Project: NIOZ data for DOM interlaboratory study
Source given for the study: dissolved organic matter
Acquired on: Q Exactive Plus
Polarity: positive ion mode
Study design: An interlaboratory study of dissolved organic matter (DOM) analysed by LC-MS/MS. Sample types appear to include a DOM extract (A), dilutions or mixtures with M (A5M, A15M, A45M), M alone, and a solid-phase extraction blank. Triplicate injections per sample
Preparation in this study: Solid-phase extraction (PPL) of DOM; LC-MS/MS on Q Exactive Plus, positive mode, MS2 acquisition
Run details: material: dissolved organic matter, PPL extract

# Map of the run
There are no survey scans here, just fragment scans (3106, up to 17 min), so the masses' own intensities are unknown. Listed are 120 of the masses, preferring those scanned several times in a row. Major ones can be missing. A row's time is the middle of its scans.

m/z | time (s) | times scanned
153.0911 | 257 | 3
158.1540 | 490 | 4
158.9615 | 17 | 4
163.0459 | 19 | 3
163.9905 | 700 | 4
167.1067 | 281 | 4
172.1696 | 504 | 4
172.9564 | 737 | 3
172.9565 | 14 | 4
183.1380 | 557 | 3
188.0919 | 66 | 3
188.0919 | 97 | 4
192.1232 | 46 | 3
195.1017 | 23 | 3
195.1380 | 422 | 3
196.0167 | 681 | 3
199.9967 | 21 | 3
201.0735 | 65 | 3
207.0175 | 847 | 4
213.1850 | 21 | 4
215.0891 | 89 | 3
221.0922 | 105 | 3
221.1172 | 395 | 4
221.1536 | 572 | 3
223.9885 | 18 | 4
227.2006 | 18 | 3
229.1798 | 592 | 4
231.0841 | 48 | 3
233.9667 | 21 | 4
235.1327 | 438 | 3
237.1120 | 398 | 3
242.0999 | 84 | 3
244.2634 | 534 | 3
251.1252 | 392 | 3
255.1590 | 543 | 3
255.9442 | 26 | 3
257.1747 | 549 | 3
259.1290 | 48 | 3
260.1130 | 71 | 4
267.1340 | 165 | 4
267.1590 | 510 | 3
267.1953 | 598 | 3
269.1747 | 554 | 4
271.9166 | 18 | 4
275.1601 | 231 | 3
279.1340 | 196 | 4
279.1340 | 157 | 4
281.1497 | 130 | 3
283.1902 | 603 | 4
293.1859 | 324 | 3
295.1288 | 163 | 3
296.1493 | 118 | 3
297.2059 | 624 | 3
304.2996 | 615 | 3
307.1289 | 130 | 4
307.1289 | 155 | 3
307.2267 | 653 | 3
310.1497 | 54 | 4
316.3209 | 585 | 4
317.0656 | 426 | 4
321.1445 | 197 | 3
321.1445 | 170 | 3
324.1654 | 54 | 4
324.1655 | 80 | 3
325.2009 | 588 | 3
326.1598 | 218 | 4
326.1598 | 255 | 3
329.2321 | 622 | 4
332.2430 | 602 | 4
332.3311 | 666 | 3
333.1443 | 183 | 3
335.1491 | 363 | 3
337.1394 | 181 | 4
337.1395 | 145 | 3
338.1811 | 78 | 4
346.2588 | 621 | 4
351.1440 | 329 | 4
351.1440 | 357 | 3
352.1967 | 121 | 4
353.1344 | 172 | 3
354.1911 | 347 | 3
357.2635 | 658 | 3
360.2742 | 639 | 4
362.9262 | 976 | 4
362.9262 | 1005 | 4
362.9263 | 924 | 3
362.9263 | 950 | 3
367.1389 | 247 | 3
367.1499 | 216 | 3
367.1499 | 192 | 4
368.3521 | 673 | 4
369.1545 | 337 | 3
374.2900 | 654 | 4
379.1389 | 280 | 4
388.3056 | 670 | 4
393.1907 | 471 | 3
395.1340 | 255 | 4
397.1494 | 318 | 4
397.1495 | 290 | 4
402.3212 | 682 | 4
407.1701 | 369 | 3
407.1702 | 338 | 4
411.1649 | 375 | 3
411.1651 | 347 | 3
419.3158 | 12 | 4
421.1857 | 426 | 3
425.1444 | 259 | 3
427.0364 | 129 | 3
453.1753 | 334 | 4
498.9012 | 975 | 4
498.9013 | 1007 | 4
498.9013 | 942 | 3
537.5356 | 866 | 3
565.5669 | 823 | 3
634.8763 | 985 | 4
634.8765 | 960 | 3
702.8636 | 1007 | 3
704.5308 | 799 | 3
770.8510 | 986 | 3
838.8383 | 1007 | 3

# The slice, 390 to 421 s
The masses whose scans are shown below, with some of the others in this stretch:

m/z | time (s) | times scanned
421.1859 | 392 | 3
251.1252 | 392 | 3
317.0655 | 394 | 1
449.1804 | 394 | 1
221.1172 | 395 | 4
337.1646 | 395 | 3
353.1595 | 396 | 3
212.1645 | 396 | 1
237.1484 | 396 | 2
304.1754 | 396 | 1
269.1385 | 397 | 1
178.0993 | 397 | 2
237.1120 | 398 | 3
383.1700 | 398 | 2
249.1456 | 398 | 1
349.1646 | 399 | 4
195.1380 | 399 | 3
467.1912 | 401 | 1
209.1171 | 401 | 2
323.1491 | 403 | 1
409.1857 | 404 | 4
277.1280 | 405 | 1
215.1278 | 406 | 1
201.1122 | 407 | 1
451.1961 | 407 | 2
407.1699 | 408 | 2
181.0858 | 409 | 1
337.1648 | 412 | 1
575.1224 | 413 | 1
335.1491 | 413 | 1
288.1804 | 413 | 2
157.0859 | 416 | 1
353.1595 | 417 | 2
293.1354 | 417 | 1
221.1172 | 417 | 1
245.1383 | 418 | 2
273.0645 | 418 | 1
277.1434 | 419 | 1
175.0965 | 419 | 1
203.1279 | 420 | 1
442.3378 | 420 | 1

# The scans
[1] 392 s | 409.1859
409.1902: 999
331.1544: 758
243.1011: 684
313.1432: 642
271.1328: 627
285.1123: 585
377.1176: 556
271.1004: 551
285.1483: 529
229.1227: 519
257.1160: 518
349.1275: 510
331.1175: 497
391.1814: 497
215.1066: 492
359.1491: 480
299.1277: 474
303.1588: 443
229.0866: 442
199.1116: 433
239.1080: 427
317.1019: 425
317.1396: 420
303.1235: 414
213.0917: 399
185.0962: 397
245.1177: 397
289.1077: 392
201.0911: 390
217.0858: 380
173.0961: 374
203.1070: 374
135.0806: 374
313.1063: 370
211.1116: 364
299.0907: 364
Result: Ion C21H29O8+, likely [M+H]+ of C21H28O8; structure open.
Peak formulas, by exact mass: 135.0806: C9H11O+; 173.0961: C12H13O+; 185.0962: C13H13O+; 199.1116: C14H15O+; 201.0911: C13H13O2+; 203.1070: C13H15O2+; 211.1116: C15H15O+ (C6H14O7 lost); 213.0917: C14H13O2+ (C7H16O6 lost); 215.1066: C14H15O2+ (C7H14O6 lost); 217.0858: C13H13O3+ (C8H16O5 lost); 229.0866: C14H13O3+ (C7H16O5 lost); 229.1227: C15H17O2+ (C6H12O6 lost); 245.1177: C15H17O3+ (C6H12O5 lost); 271.1328: C17H19O3+ (C4H10O5 lost); 289.1077: C16H17O5+ (C5H12O3 lost); 299.1277: C18H19O4+; 303.1235: C17H19O5+ (C4H10O3 lost); 317.1396: C18H21O5+ (C3H8O3 lost); 331.1544: C19H23O5+ (C2H6O3 lost); 359.1491: C20H23O6+; 409.1902: C21H29O8+ (precursor)

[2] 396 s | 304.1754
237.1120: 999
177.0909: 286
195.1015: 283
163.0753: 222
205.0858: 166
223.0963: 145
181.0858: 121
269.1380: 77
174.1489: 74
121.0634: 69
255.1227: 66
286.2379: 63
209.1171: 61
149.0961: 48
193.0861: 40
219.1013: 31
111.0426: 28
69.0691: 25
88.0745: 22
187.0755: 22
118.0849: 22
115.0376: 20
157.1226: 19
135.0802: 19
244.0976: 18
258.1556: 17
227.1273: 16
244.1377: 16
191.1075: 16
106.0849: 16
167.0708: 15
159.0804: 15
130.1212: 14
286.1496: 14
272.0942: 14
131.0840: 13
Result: Ion C14H26NO6+, likely [M+NH4]+ of C14H22O6; structure open.
Peak formulas, by exact mass: 149.0961: C10H13O+; 163.0753: C10H11O2+; 174.1489: C9H20NO2+ (C5H6O4 lost); 177.0909: C11H13O2+; 193.0861: C11H13O3+; 195.1015: C11H15O3+; 205.0858: C12H13O3+; 209.1171: C12H17O3+; 223.0963: C12H15O4+; 237.1120: C13H17O4+; 255.1227: C13H19O5+

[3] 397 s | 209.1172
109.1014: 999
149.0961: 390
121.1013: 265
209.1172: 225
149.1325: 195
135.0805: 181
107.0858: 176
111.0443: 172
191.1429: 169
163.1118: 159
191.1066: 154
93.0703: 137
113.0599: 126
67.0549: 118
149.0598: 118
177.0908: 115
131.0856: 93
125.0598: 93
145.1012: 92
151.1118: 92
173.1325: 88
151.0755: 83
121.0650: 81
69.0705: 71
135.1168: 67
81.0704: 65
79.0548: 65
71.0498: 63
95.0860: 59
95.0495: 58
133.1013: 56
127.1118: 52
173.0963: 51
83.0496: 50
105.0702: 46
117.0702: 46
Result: Ion formula C12H17O3+; adduct and structure open.
Peak formulas, by exact mass: 67.0549: C5H7+ (C7H10O3 lost); 69.0705: C5H9+ (C7H8O3 lost); 71.0498: C4H7O+ (C8H10O2 lost); 79.0548: C6H7+ (C6H10O3 lost); 81.0704: C6H9+ (C6H8O3 lost); 83.0496: C5H7O+ (C7H10O2 lost); 93.0703: C7H9+ (C5H8O3 lost); 95.0495: C6H7O+ (C6H10O2 lost); 95.0860: C7H11+ (C5H6O3 lost); 105.0702: C8H9+ (C4H8O3 lost); 107.0858: C8H11+ (C4H6O3 lost); 109.1014: C8H13+ (C4H4O3 lost); 111.0443: C6H7O2+ (C6H10O lost); 113.0599: C6H9O2+ (C6H8O lost); 117.0702: C9H9+ (C3H8O3 lost); 121.0650: C8H9O+ (C4H8O2 lost); 121.1013: C9H13+ (C3H4O3 lost); 125.0598: C7H9O2+ (C5H8O lost); 127.1118: C8H15O+ (C4H2O2 lost); 131.0856: C10H11+ (C2H6O3 lost); 133.1013: C10H13+ (C2H4O3 lost); 135.0805: C9H11O+ (C3H6O2 lost); 135.1168: C10H15+ (C2H2O3 lost); 145.1012: C11H13+ (CH2O2 + H2O lost); 149.0598: C9H9O2+ (C3H8O lost); 149.0961: C10H13O+ (C2H4O2 lost); 151.0755: C9H11O2+ (C3H6O lost); 151.1118: C10H15O+ (C2H2O2 lost); 163.1118: C11H15O+ (CH2O2 lost); 173.0963: C12H13O+ (2 H2O lost); 177.0908: C11H13O2+ (CH4O lost); 191.1066: C12H15O2+ (H2O lost); 209.1172: C12H17O3+ (precursor)

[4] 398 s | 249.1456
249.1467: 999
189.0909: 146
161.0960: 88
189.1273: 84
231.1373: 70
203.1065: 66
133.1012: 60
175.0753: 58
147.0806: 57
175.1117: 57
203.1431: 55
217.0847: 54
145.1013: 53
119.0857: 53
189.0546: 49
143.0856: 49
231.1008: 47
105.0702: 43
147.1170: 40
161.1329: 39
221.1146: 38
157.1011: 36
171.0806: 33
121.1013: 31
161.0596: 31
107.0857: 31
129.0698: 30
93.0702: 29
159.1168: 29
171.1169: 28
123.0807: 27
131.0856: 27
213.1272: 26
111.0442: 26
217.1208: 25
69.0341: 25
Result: Ion C13H22NaO3+, likely [M+Na]+ of C13H22O3; structure open. Another ion of the same compound would help confirm this.
Peak formulas, by exact mass: 69.0341: C4H5O+ (C9H17NaO2 lost); 93.0702: C7H9+ (C6H13NaO3 lost); 105.0702: C8H9+; 107.0857: C8H11+ (C5H11NaO3 lost); 111.0442: C6H7O2+ (C7H15NaO lost); 119.0857: C9H11+; 121.1013: C9H13+ (C4H9NaO3 lost); 123.0807: C8H11O+ (C5H11NaO2 lost); 129.0698: C10H9+; 131.0856: C10H11+; 133.1012: C10H13+; 143.0856: C11H11+; 145.1013: C11H13+; 147.0806: C10H11O+; 147.1170: C11H15+; 157.1011: C12H13+; 159.1168: C12H15+; 161.0960: C11H13O+; 161.1329: C12H17+; 171.1169: C13H15+; 175.1117: C12H15O+; 189.1273: C13H17O+; 217.1208: C12H18NaO2+ (CH4O lost); 221.1146: C11H18NaO3+ (C2H4 lost); 249.1467: C13H22NaO3+ (precursor)

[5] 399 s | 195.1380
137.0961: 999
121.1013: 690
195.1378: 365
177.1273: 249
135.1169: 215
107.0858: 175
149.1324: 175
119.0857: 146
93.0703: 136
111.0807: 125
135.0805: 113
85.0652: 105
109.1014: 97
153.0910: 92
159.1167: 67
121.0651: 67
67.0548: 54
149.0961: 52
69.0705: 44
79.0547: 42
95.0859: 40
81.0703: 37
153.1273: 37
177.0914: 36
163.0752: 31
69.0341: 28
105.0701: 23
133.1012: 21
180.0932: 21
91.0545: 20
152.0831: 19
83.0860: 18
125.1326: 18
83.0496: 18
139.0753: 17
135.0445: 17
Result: Ion formula C12H19O2+; adduct and structure open.
Peak formulas, by exact mass: 67.0548: C5H7+ (C7H12O2 lost); 69.0705: C5H9+ (C7H10O2 lost); 79.0547: C6H7+ (C6H12O2 lost); 85.0652: C5H9O+ (C7H10O lost); 93.0703: C7H9+ (C5H10O2 lost); 95.0859: C7H11+ (C5H8O2 lost); 107.0858: C8H11+ (C4H8O2 lost); 109.1014: C8H13+ (C4H6O2 lost); 111.0807: C7H11O+ (C5H8O lost); 119.0857: C9H11+ (C3H8O2 lost); 121.0651: C8H9O+ (C4H10O lost); 121.1013: C9H13+ (C3H6O2 lost); 135.0805: C9H11O+ (C3H8O lost); 135.1169: C10H15+ (C2H4O2 lost); 137.0961: C9H13O+ (C3H6O lost); 149.0961: C10H13O+ (C2H6O lost); 149.1324: C11H17+ (CH2O2 lost); 153.0910: C9H13O2+ (C3H6 lost); 159.1167: C12H15+ (2 H2O lost); 177.1273: C12H17O+ (H2O lost); 195.1378: C12H19O2+ (precursor)

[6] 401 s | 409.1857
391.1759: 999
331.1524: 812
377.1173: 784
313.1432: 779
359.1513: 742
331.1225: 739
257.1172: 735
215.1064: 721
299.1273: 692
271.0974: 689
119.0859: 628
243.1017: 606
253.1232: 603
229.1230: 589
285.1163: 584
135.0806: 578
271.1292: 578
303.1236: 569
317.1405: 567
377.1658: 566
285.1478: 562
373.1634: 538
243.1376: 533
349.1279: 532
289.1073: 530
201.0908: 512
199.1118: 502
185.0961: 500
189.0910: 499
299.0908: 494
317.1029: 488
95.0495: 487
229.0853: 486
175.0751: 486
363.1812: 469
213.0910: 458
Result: Ion formula C21H29O8+; adduct and structure open.
Peak formulas, by exact mass: 95.0495: C6H7O+; 119.0859: C9H11+; 135.0806: C9H11O+; 175.0751: C11H11O2+; 185.0961: C13H13O+; 189.0910: C12H13O2+; 199.1118: C14H15O+; 201.0908: C13H13O2+; 213.0910: C14H13O2+ (C7H16O6 lost); 215.1064: C14H15O2+ (C7H14O6 lost); 229.1230: C15H17O2+ (C6H12O6 lost); 243.1017: C15H15O3+ (C6H14O5 lost); 257.1172: C16H17O3+ (C5H12O5 lost); 289.1073: C16H17O5+ (C5H12O3 lost); 303.1236: C17H19O5+ (C4H10O3 lost); 363.1812: C20H27O6+ (CH2O2 lost); 391.1759: C21H27O7+ (H2O lost)

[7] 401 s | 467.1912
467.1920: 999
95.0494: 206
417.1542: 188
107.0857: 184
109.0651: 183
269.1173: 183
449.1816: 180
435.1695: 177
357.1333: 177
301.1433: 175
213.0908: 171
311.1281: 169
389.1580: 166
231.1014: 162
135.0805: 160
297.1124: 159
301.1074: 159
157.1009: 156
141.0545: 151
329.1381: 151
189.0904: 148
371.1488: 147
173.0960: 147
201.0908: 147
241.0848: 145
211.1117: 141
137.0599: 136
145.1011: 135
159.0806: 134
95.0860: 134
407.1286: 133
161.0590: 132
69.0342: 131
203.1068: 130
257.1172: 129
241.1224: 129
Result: Tentative composition C23H31O10+.
Peak formulas, by exact mass: 69.0342: C4H5O+; 95.0494: C6H7O+; 95.0860: C7H11+; 107.0857: C8H11+; 109.0651: C7H9O+; 135.0805: C9H11O+; 137.0599: C8H9O2+; 141.0545: C7H9O3+; 145.1011: C11H13+; 157.1009: C12H13+; 159.0806: C11H11O+; 173.0960: C12H13O+; 201.0908: C13H13O2+; 203.1068: C13H15O2+; 211.1117: C15H15O+; 213.0908: C14H13O2+; 231.1014: C14H15O3+; 241.1224: C16H17O2+; 257.1172: C16H17O3+; 269.1173: C17H17O3+ (C6H14O7 lost); 301.1074: C17H17O5+ (C6H14O5 lost); 301.1433: C18H21O4+ (C5H10O6 lost); 357.1333: C20H21O6+; 449.1816: C23H29O9+ (H2O lost); 467.1920: C23H31O10+ (precursor)

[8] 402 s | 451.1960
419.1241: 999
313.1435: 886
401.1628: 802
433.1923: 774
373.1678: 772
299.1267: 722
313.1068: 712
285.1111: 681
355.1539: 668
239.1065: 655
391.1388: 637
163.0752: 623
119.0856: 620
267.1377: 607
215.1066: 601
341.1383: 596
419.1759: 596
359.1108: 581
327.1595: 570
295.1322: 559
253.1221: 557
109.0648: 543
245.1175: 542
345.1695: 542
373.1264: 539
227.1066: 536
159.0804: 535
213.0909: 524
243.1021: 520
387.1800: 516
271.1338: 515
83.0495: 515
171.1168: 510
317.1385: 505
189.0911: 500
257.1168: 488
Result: Tentative composition C23H31O9+.
Peak formulas, by exact mass: 83.0495: C5H7O+; 109.0648: C7H9O+; 119.0856: C9H11+; 159.0804: C11H11O+; 163.0752: C10H11O2+; 171.1168: C13H15+; 189.0911: C12H13O2+; 213.0909: C14H13O2+; 215.1066: C14H15O2+; 227.1066: C15H15O2+; 239.1065: C16H15O2+; 243.1021: C15H15O3+; 245.1175: C15H17O3+; 253.1221: C17H17O2+ (C6H14O7 lost); 271.1338: C17H19O3+ (C6H12O6 lost); 313.1435: C19H21O4+ (C4H10O5 lost); 317.1385: C18H21O5+ (C5H10O4 lost); 327.1595: C20H23O4+ (C3H8O5 lost); 391.1388: C20H23O8+ (C3H8O lost)

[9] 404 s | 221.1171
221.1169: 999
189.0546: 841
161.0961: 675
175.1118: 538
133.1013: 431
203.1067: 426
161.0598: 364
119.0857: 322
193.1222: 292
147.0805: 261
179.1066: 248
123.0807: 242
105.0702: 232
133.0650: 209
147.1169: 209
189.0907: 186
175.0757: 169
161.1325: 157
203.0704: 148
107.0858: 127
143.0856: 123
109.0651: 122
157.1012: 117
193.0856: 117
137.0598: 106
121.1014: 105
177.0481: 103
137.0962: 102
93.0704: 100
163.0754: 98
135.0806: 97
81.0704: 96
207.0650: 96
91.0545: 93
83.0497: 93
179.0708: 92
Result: Ion formula C13H17O3+; adduct and structure open.
Peak formulas, by exact mass: 81.0704: C6H9+ (C7H8O3 lost); 83.0497: C5H7O+ (C8H10O2 lost); 91.0545: C7H7+ (C6H10O3 lost); 93.0704: C7H9+ (C6H8O3 lost); 105.0702: C8H9+ (C5H8O3 lost); 107.0858: C8H11+ (C5H6O3 lost); 109.0651: C7H9O+ (C6H8O2 lost); 119.0857: C9H11+ (C4H6O3 lost); 121.1014: C9H13+ (C4H4O3 lost); 123.0807: C8H11O+ (C5H6O2 lost); 133.0650: C9H9O+ (C4H8O2 lost); 133.1013: C10H13+ (C3H4O3 lost); 135.0806: C9H11O+ (C4H6O2 lost); 137.0598: C8H9O2+ (C5H8O lost); 137.0962: C9H13O+ (C4H4O2 lost); 143.0856: C11H11+ (C2H6O3 lost); 147.0805: C10H11O+ (C3H6O2 lost); 147.1169: C11H15+ (C2H2O3 lost); 157.1012: C12H13+ (CH2O2 + H2O lost); 161.0598: C10H9O2+ (C3H8O lost); 161.0961: C11H13O+ (C2H4O2 lost); 163.0754: C10H11O2+ (C3H6O lost); 175.0757: C11H11O2+ (C2H6O lost); 175.1118: C12H15O+ (CH2O2 lost); 179.0708: C10H11O3+ (C3H6 lost); 179.1066: C11H15O2+ (C2H2O lost); 189.0907: C12H13O2+ (CH4O lost); 193.0856: C11H13O3+ (C2H4 lost); 193.1222: C12H17O2+ (CO lost); 203.1067: C13H15O2+ (H2O lost); 221.1169: C13H17O3+ (precursor)

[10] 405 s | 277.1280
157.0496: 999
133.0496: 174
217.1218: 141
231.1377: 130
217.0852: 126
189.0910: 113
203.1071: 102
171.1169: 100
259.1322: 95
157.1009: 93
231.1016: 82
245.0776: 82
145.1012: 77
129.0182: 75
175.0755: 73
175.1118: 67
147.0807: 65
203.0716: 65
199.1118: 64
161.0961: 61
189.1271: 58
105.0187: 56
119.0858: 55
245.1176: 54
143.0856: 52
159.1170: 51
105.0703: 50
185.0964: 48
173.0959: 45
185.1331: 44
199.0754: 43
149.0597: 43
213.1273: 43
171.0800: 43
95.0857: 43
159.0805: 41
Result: [M+H]+ of C12H20O7; best candidate, uncertain: Triethyl citrate, CCOC(=O)CC(O)(CC(=O)OCC)C(=O)OCC.
Possible structures for C12H20O7 [M+H]+ (probability): Triethyl citrate, CCOC(=O)CC(O)(CC(=O)OCC)C(=O)OCC 0.60; not listed 0.40
Peak formulas, by exact mass: 95.0857: C7H11+ (C5H10O7 lost); 105.0187: C3H5O4+ (C9H16O3 lost); 105.0703: C8H9+; 119.0858: C9H11+; 129.0182: C5H5O4+ (C7H16O3 lost); 133.0496: C5H9O4+ (C7H12O3 lost); 143.0856: C11H11+; 145.1012: C11H13+; 147.0807: C10H11O+; 149.0597: C9H9O2+; 157.0496: C7H9O4+ (C5H12O3 lost); 159.0805: C11H11O+; 161.0961: C11H13O+; 175.0755: C11H11O2+

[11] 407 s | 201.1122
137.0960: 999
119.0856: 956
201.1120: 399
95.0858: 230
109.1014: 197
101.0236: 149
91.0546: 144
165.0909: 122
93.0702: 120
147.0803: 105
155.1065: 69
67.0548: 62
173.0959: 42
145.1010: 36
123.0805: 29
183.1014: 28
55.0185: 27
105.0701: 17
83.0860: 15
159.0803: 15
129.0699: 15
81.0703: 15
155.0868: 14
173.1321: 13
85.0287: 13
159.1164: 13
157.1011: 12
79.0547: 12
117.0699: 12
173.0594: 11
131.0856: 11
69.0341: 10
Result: Ion C10H17O4+, likely [M+H]+ of C10H16O4; structure open.
Peak formulas, by exact mass: 67.0548: C5H7+ (C5H10O4 lost); 91.0546: C7H7+; 93.0702: C7H9+ (C3H8O4 lost); 95.0858: C7H11+ (C3H6O4 lost); 101.0236: C4H5O3+ (C6H12O lost); 109.1014: C8H13+ (C2H4O4 lost); 119.0856: C9H11+; 137.0960: C9H13O+ (CH2O2 + H2O lost); 147.0803: C10H11O+ (3 H2O lost); 155.1065: C9H15O2+ (CH2O2 lost); 165.0909: C10H13O2+ (2 H2O lost); 201.1120: C10H17O4+ (precursor)

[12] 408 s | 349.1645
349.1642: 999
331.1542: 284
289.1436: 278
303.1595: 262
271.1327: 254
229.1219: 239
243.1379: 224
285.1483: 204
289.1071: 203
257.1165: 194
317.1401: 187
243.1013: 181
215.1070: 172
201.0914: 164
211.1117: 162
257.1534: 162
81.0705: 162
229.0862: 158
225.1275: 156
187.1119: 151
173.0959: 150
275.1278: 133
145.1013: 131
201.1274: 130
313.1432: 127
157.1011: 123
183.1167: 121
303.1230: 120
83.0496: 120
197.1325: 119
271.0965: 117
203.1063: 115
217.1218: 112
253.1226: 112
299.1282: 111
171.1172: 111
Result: Ion C19H25O6+, likely [M+H]+ of C19H24O6; structure open.
Peak formulas, by exact mass: 81.0705: C6H9+; 83.0496: C5H7O+; 145.1013: C11H13+; 157.1011: C12H13+ (C7H12O6 lost); 171.1172: C13H15+ (C6H10O6 lost); 173.0959: C12H13O+ (C7H12O5 lost); 183.1167: C14H15+ (C5H10O6 lost); 187.1119: C13H15O+ (C6H10O5 lost); 197.1325: C15H17+ (C4H8O6 lost); 201.0914: C13H13O2+ (C6H12O4 lost); 201.1274: C14H17O+ (C5H8O5 lost); 203.1063: C13H15O2+ (C6H10O4 lost); 211.1117: C15H15O+ (C4H10O5 lost); 215.1070: C14H15O2+ (C5H10O4 lost); 225.1275: C16H17O+ (C3H8O5 lost); 229.0862: C14H13O3+ (C5H12O3 lost); 243.1013: C15H15O3+ (C4H10O3 lost); 243.1379: C16H19O2+ (C3H6O4 lost); 253.1226: C17H17O2+; 257.1534: C17H21O2+ (C2H4O4 lost); 271.0965: C16H15O4+; 271.1327: C17H19O3+ (C2H6O3 lost); 275.1278: C16H19O4+ (C3H6O2 lost); 289.1071: C16H17O5+ (C3H8O lost); 289.1436: C17H21O4+ (C2H4O2 lost); 299.1282: C18H19O4+; 303.1230: C17H19O5+ (C2H6O lost); 303.1595: C18H23O4+ (CH2O2 lost); 317.1401: C18H21O5+ (CH4O lost); 331.1542: C19H23O5+ (H2O lost); 349.1642: C19H25O6+ (precursor)

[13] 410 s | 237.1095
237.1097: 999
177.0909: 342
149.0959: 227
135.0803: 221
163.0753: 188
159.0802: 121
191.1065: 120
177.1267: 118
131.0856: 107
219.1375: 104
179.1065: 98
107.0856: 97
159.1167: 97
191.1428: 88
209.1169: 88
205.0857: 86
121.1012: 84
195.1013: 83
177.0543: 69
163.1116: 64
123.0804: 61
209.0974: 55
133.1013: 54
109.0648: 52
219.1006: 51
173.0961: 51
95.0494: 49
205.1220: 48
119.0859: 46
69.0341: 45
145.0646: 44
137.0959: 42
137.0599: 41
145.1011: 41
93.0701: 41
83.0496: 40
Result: Ion C11H18NaO4+, likely [M+Na]+ of C11H18O4; structure open. Another ion of the same compound would help confirm this.
Peak formulas, by exact mass: 69.0341: C4H5O+ (C7H13NaO3 lost); 83.0496: C5H7O+ (C6H11NaO3 lost); 93.0701: C7H9+ (C4H9NaO4 lost); 95.0494: C6H7O+ (C5H11NaO3 lost); 107.0856: C8H11+ (C3H7NaO4 lost); 109.0648: C7H9O+ (C4H9NaO3 lost); 119.0859: C9H11+; 121.1012: C9H13+ (C2H5NaO4 lost); 123.0804: C8H11O+ (C3H7NaO3 lost); 131.0856: C10H11+; 133.1013: C10H13+; 135.0803: C9H11O+; 137.0599: C8H9O2+; 137.0959: C9H13O+ (C2H5NaO3 lost); 145.0646: C10H9O+; 145.1011: C11H13+; 149.0959: C10H13O+; 159.0802: C11H11O+; 163.0753: C10H11O2+; 163.1116: C11H15O+; 177.0909: C11H13O2+; 179.1065: C11H15O2+; 195.1013: C11H15O3+; 219.1006: C11H16NaO3+ (H2O lost); 237.1097: C11H18NaO4+ (precursor)

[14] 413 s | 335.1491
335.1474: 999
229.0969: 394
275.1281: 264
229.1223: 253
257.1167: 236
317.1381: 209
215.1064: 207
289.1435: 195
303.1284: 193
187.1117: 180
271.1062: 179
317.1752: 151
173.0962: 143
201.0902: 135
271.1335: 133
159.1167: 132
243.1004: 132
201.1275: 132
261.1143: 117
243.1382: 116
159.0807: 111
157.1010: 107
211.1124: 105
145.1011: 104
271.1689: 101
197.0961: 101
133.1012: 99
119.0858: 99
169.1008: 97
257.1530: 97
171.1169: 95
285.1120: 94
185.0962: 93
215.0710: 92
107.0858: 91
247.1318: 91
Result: Losses from the precursor: CH2O2 to 289.1435, C2H4O2 to 275.1281, CH2O2 + H2O to 271.1335, C6H10O5 to 173.0962. Low-mass fragments fit 173.0962 C12H13O+, 171.1169 C13H15+, 145.1011 C11H13+, 133.1012 C10H13+, 119.0858 C9H11+, 107.0858 C8H11+.

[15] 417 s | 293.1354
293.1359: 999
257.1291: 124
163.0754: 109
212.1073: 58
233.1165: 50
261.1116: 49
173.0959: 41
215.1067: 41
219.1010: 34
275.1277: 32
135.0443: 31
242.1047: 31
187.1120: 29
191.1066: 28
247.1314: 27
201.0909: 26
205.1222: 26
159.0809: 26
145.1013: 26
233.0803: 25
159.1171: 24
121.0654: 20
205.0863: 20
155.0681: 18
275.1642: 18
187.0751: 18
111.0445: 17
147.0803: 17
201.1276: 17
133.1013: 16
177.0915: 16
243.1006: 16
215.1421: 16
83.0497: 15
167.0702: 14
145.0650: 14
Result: Ion C14H22NaO5+, likely [M+Na]+ of C14H22O5; structure open. Another ion of the same compound would help confirm this.
Peak formulas, by exact mass: 83.0497: C5H7O+; 111.0445: C6H7O2+ (C8H15NaO3 lost); 121.0654: C8H9O+ (C6H13NaO4 lost); 133.1013: C10H13+ (C4H9NaO5 lost); 135.0443: C8H7O2+; 145.0650: C10H9O+; 145.1013: C11H13+; 147.0803: C10H11O+; 155.0681: C6H12NaO3+ (C8H10O2 lost); 159.0809: C11H11O+; 159.1171: C12H15+; 163.0754: C10H11O2+; 167.0702: C9H11O3+ (C5H11NaO2 lost); 173.0959: C12H13O+; 177.0915: C11H13O2+; 187.0751: C12H11O2+; 187.1120: C13H15O+; 191.1066: C12H15O2+; 201.0909: C13H13O2+; 201.1276: C14H17O+; 205.0863: C12H13O3+; 205.1222: C13H17O2+; 215.1067: C14H15O2+; 215.1421: C13H20NaO+ (CH2O4 lost); 233.1165: C12H18NaO3+ (C2H4O2 lost); 247.1314: C13H20NaO3+ (CH2O2 lost); 293.1359: C14H22NaO5+ (precursor)

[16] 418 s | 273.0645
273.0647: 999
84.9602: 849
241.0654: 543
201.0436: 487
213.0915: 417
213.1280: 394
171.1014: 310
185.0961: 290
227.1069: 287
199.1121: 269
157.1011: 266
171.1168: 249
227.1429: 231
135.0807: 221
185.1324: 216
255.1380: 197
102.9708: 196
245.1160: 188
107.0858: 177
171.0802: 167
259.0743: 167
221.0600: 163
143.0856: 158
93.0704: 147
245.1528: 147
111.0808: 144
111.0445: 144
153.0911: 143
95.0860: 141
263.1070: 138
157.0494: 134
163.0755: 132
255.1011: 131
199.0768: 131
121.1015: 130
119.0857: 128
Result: Low-mass fragments fit 135.0807 C9H11O+, 121.1015 C9H13+, 119.0857 C9H11+, 111.0808 C7H11O+, 111.0445 C6H7O2+, 107.0858 C8H11+, 95.0860 C7H11+, 93.0704 C7H9+.

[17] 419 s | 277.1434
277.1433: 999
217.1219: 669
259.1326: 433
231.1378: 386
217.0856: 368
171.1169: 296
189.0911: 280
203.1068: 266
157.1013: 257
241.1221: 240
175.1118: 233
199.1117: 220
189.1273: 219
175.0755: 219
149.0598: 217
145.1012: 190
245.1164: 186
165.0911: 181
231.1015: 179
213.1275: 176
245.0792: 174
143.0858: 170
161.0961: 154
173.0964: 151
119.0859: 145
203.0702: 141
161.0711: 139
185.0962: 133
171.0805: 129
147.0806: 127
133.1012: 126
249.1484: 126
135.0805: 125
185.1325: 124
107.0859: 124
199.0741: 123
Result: Ion formula C16H21O4+; adduct and structure open.
Peak formulas, by exact mass: 107.0859: C8H11+ (C8H10O4 lost); 119.0859: C9H11+ (C7H10O4 lost); 133.1012: C10H13+ (C6H8O4 lost); 135.0805: C9H11O+ (C7H10O3 lost); 143.0858: C11H11+ (C5H10O4 lost); 145.1012: C11H13+ (C5H8O4 lost); 147.0806: C10H11O+ (C6H10O3 lost); 149.0598: C9H9O2+ (C7H12O2 lost); 157.1013: C12H13+ (C4H8O4 lost); 161.0961: C11H13O+ (C5H8O3 lost); 165.0911: C10H13O2+ (C6H8O2 lost); 171.0805: C12H11O+ (C4H10O3 lost); 171.1169: C13H15+ (C3H6O4 lost); 173.0964: C12H13O+ (C4H8O3 lost); 175.0755: C11H11O2+ (C5H10O2 lost); 175.1118: C12H15O+ (C4H6O3 lost); 185.0962: C13H13O+ (C3H8O3 lost); 185.1325: C14H17+ (C2H4O4 lost); 189.0911: C12H13O2+ (C4H8O2 lost); 189.1273: C13H17O+ (C3H4O3 lost); 199.1117: C14H15O+ (C2H6O3 lost); 203.0702: C12H11O3+ (C4H10O lost); 203.1068: C13H15O2+ (C3H6O2 lost); 213.1275: C15H17O+ (CH2O2 + H2O lost); 217.0856: C13H13O3+ (C3H8O lost); 231.1015: C14H15O3+ (C2H6O lost); 231.1378: C15H19O2+ (CH2O2 lost); 241.1221: C16H17O2+ (2 H2O lost); 249.1484: C15H21O3+ (CO lost); 277.1433: C16H21O4+ (precursor)

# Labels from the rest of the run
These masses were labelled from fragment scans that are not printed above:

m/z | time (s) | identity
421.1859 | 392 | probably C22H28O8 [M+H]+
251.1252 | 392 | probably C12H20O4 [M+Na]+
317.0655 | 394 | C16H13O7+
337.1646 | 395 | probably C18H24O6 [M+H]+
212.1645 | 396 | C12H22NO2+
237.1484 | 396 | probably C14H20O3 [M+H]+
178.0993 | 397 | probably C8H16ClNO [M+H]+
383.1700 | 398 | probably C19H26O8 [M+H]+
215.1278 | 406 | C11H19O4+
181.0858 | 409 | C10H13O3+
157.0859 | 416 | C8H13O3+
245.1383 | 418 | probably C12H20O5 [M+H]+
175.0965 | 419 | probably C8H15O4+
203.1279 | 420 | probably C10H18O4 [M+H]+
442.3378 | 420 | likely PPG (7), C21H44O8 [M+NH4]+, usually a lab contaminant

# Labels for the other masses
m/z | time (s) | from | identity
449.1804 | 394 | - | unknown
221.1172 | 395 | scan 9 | C13H17O3+
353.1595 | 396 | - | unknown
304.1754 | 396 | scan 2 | probably C14H22O6 [M+NH4]+
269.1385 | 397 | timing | probably [M+H-H2O]+ of the molecule that gives 304.1754 (C14H22O6)
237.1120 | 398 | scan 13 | probably C11H18O4 [M+Na]+
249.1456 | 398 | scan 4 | probably C13H22O3 [M+Na]+
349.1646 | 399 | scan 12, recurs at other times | probably C19H24O6 [M+H]+ (perhaps background, or a peak's tail)
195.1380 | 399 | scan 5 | C12H19O2+
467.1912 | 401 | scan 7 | tentatively C23H31O10+
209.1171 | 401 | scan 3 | C12H17O3+
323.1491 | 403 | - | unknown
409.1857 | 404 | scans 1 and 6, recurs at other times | probably C21H28O8 [M+H]+ (perhaps background, or a peak's tail)
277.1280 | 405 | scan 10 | tentatively Triethyl citrate, C12H20O7 [M+H]+, usually a lab contaminant
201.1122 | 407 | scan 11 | probably C10H16O4 [M+H]+
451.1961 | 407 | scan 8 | tentatively C23H31O9+
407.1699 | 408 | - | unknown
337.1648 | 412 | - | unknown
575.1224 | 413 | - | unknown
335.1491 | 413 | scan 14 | unknown
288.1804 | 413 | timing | probably [M+NH4]+ of the molecule that gives 293.1354 (C14H22O5)
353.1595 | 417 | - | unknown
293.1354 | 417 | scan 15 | probably C14H22O5 [M+Na]+
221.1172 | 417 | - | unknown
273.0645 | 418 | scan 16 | unknown
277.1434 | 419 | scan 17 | C16H21O4+

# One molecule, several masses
- At 396 s, 2 masses probably come from one molecule, C14H22O6: 304.1754 [M+NH4]+ and 269.1385 [M+H-H2O]+.
- At 417 s, 2 masses probably come from one molecule, C14H22O5: 293.1354 [M+Na]+ and 288.1804 [M+NH4]+.